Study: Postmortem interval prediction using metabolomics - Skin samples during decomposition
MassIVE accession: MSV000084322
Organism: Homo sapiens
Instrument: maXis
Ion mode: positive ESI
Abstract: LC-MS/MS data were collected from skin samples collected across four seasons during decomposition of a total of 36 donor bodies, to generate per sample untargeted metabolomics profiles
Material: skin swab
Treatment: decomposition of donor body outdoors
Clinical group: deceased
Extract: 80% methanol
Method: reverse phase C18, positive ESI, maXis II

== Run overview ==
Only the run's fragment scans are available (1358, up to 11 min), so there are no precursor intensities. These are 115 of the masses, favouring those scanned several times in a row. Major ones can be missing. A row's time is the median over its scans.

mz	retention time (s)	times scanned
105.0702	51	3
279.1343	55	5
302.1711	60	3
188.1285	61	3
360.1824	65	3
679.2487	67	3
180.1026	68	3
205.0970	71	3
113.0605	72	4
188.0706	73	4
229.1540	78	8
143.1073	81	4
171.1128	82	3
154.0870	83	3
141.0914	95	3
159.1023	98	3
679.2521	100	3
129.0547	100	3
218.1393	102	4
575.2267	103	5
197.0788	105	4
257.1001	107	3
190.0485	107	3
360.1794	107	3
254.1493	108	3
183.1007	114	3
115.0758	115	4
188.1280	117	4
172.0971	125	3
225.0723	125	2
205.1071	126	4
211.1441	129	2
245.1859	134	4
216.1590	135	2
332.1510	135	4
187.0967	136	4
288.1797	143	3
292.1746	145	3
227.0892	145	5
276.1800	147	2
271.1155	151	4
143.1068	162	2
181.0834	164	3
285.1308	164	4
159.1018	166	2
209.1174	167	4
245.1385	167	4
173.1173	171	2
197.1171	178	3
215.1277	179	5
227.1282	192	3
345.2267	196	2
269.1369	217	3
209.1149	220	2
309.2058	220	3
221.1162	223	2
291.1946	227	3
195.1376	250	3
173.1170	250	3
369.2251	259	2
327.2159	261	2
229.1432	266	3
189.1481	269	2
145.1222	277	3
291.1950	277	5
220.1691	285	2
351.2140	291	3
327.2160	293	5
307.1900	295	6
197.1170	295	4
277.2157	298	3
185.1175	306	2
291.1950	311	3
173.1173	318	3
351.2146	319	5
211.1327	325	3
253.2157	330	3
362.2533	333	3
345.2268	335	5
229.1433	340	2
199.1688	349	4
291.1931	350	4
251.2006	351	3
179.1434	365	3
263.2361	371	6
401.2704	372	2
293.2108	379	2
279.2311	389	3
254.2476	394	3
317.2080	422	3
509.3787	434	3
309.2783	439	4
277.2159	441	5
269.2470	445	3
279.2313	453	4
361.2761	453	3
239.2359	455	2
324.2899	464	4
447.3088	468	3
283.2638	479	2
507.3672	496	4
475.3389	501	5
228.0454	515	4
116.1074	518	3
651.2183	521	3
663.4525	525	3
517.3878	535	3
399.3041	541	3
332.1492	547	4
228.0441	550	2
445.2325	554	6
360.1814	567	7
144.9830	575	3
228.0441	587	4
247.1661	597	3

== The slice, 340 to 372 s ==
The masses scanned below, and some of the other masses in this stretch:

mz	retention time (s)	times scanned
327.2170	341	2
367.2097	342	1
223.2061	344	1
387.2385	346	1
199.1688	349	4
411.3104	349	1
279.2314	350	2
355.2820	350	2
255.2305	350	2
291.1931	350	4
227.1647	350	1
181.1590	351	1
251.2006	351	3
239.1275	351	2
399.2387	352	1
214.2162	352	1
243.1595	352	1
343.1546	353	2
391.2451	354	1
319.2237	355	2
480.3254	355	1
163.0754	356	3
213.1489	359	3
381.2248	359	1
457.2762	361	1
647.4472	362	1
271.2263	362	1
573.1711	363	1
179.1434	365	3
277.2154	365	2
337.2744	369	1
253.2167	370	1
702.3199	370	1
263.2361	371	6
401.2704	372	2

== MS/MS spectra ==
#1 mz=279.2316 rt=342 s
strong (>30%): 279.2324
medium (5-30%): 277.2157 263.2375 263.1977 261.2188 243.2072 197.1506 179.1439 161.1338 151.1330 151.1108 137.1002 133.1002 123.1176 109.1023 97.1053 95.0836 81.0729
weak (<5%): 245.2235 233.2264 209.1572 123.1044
Fragment formulas: 261.2188 C18H29O+, 179.1439 C12H19O+, 161.1338 C12H17+, 133.1002 C10H13+, 123.1176 C9H15+, 109.1023 C8H13+. Ion formula C18H31O2+; adduct and structure open.

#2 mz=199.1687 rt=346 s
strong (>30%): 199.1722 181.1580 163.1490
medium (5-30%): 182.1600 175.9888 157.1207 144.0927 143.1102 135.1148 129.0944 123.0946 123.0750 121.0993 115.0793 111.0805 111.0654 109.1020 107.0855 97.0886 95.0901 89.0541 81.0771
Tentatively gamma-Dodecalactone, CCCCCCCCC1CCC(=O)O1 or a related isomer (C12H22O2, [M+H]+). (p = 0.68) Class: Lactones. A better scan would help confirm this.

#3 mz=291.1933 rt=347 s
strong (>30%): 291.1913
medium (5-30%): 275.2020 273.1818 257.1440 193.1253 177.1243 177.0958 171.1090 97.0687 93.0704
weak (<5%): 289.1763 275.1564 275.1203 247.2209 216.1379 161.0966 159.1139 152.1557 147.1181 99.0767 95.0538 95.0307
Losses from the precursor: H2O to 273.1818. Fragments with one fitting formula: 93.0704 C7H9+.

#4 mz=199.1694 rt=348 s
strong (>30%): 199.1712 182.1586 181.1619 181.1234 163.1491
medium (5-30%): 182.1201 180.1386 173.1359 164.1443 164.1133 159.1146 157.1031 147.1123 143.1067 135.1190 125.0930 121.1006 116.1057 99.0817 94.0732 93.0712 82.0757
Ion formula C12H23O2+; adduct and structure open.

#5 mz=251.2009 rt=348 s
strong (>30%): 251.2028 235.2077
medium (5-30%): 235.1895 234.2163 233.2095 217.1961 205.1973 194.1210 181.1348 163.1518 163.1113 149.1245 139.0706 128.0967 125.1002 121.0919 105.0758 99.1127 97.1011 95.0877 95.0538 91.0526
Ion formula probably C16H27O2+.

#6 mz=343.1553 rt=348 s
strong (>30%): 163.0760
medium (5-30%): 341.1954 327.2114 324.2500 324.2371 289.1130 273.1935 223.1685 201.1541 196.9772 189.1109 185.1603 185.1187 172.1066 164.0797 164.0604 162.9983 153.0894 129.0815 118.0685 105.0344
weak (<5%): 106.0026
Assigned product ions: 189.1109 C9H17O4+, 163.0760 C10H11O2+, 105.0344 C7H5O+. Likely Di(propylene glycol) dibenzoate, CC(COCC(C)OC(=O)c1ccccc1)OC(=O)c1ccccc1 or a close isomer (C20H22O5, [M+H]+). (p = 0.74).
Candidates for C20H22O5 [M+H]+, with the chance of each:
  Di(propylene glycol) dibenzoate, CC(COCC(C)OC(=O)c1ccccc1)OC(=O)c1ccccc1 (0.43)
  2-(2-benzoyloxypropoxy)propyl benzoate, CC(COC(=O)c1ccccc1)OCC(C)OC(=O)c1ccccc1 (0.05)
  3-(3-benzoyloxypropoxy)propyl benzoate, O=C(OCCCOCCCOC(=O)c1ccccc1)c1ccccc1 (0.04)
  something else (0.48)

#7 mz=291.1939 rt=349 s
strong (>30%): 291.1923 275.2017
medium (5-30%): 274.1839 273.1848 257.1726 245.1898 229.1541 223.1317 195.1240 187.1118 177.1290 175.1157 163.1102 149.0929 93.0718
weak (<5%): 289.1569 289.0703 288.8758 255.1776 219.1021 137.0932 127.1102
Assigned ions: 273.1848 C18H25O2+, 245.1898 C17H25O+, 223.1317 C13H19O3+, 187.1118 C13H15O+, 177.1290 C12H17O+, 163.1102 C11H15O+. Ion formula probably C18H27O3+.

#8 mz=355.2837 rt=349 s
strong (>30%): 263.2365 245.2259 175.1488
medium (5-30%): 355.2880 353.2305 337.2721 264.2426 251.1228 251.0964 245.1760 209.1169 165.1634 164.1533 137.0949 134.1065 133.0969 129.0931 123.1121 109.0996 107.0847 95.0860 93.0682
Fragment formulas: 263.2365 C18H31O+, 245.2259 C18H29+. Tentatively the lipid MG 18:2 (C21H38O4, [M+H]+). (p = 0.67)

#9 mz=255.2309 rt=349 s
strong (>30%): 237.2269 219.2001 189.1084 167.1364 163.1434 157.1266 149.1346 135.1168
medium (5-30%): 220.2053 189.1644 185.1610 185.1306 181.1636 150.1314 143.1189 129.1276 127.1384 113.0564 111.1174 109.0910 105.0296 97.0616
Fragments with one fitting formula: 111.1174 C8H15+.

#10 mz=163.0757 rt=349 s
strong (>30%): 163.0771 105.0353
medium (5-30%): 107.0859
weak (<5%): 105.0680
Assigned product ions: 107.0859 C8H11+, 105.0353 C7H5O+. Ion formula probably C10H11O2+. May be an in-source fragment. (p = 0.81)

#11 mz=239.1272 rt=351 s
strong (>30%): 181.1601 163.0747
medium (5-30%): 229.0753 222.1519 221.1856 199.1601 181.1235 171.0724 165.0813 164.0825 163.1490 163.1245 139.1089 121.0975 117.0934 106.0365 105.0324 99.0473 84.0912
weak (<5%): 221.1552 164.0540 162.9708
Ion C13H19O4+, likely [M+H]+ of C13H18O4; structure open. (p = 0.93) Class: Benzene and substituted derivatives. A better scan would help confirm this.

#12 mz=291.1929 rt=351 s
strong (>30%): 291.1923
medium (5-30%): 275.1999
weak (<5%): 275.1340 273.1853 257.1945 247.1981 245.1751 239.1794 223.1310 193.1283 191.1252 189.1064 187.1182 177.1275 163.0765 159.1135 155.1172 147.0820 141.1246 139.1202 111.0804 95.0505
Ion formula probably C18H27O3+. A better scan would help confirm this.

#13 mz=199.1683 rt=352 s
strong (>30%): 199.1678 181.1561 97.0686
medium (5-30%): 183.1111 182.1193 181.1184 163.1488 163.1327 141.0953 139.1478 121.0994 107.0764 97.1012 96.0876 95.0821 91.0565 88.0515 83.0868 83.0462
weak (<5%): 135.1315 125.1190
Peaks explained: 163.1488 C12H19+, 139.1478 C10H19+, 97.1012 C7H13+, 83.0868 C6H11+. Ion C12H23O2+, likely [M+H]+ of C12H22O2; structure open.

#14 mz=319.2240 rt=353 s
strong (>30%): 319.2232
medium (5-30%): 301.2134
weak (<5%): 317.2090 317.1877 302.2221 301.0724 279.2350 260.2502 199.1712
Ion C20H31O3+, likely [M+H]+ of C20H30O3; structure open. A better scan would help confirm this. (p = 0.73)

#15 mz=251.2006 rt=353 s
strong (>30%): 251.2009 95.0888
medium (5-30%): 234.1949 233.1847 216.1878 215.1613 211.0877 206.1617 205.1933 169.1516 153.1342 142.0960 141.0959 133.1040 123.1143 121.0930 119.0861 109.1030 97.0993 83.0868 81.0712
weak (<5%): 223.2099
Ion formula probably C16H27O2+. A better scan would help confirm this.

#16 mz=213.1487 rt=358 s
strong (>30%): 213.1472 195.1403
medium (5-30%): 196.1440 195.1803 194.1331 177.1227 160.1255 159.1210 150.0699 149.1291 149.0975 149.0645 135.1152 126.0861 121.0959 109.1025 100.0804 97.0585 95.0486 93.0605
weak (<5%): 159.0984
Ion formula C12H21O3+; adduct and structure open. A better scan would help confirm this.

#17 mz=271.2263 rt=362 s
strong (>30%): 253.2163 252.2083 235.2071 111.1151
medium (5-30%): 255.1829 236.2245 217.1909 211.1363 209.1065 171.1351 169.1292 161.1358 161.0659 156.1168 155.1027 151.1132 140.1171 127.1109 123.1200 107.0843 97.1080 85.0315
Losses from the precursor: H2O to 253.2163, 2 H2O to 235.2071.

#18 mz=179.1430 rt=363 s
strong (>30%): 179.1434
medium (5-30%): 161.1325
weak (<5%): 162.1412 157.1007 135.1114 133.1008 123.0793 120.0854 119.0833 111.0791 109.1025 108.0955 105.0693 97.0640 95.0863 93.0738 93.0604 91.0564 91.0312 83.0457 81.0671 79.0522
Ion formula probably C12H19O+. A better scan would help confirm this. (p = 0.88).
Candidates for C12H18O [M+H]+, with the chance of each:
  5,5-dimethyl-2,3,4,4a,6,7-hexahydronaphthalen-1-one, CC1(C)CCC=C2C(=O)CCCC21 (0.05)
  9a-methyl-2,3,4,7,8,9-hexahydro-1H-benzo[7]annulen-6-one, CC12CCCCC1=CC(=O)CCC2 (0.05)
  3,8-dimethylspiro[4.5]dec-1-en-4-one, CC1CCC2(C=CC(C)C2=O)CC1 (0.04)
  1,4a-dimethyl-3,4,5,6,7,8-hexahydronaphthalen-2-one, CC1=C2CCCCC2(C)CCC1=O (0.03)
  something else (0.83)

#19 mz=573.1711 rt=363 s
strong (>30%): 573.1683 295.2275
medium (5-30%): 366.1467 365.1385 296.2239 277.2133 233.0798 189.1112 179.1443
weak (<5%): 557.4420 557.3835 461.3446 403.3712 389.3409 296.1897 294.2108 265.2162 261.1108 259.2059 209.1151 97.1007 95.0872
Ion formula probably C30H30NaO10+. A better scan would help confirm this.

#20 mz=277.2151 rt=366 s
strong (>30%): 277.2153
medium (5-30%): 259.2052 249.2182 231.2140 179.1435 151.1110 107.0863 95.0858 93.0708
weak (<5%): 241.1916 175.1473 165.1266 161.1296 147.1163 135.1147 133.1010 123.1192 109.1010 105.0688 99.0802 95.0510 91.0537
Ion formula C18H29O2+; adduct and structure open. A better scan would help confirm this. (p = 0.93)

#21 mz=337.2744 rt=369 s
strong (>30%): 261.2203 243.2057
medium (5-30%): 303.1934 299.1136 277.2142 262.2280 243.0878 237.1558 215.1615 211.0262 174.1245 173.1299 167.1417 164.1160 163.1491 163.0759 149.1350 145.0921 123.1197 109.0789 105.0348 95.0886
Fragment formulas: 277.2142 C18H29O2+, 261.2203 C18H29O+, 163.1491 C12H19+, 163.0759 C10H11O2+. Ion formula probably C21H37O3+.

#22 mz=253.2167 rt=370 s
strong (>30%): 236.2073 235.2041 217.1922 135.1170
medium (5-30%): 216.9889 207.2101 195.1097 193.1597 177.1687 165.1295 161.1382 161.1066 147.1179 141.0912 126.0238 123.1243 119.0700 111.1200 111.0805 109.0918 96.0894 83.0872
Losses from the precursor: CH2O2 to 207.2101. Fragments with one fitting formula: 83.0872 C6H11+.

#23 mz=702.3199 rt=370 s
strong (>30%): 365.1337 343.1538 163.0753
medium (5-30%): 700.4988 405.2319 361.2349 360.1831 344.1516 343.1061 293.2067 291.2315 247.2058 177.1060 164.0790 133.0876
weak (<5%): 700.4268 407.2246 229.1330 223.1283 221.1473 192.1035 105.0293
Ion formula probably C40H48NO10+. Another ion of the same compound would help confirm this. (p = 0.62)

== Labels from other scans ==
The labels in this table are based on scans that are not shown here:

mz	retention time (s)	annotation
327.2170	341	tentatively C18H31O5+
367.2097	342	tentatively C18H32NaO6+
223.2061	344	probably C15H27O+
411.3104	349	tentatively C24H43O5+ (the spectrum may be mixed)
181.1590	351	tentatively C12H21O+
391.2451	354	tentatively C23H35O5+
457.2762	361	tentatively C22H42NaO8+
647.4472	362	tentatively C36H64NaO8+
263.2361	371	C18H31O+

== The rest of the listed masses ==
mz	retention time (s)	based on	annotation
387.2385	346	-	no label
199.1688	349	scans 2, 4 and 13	tentatively gamma-Dodecalactone or an isomer, C12H22O2 [M+H]+
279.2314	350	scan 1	probably C18H31O2+
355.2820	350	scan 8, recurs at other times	tentatively MG 18:2, C21H38O4 [M+H]+ (perhaps background, or a peak's tail)
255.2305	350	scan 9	no label
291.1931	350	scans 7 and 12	tentatively C18H27O3+
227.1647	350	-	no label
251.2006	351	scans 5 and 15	tentatively C16H27O2+
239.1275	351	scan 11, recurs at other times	probably C13H18O4 [M+H]+ (perhaps background, or a peak's tail)
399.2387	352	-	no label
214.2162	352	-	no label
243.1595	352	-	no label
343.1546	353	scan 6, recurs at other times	likely Di(propylene glycol) dibenzoate or an isomer, C20H22O5 [M+H]+, usually a lab contaminant (perhaps background, or a peak's tail)
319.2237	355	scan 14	probably C20H30O3 [M+H]+
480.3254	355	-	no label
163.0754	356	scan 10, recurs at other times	tentatively C10H11O2+ (perhaps background, or a peak's tail)
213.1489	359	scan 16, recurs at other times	probably C12H21O3+ (perhaps background, or a peak's tail)
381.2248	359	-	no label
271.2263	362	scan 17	no label
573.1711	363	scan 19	tentatively C30H30NaO10+
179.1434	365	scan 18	tentatively C12H19O+
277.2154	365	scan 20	probably C18H29O2+
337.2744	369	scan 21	tentatively C21H37O3+
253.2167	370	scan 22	no label
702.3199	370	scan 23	tentatively C40H48NO10+
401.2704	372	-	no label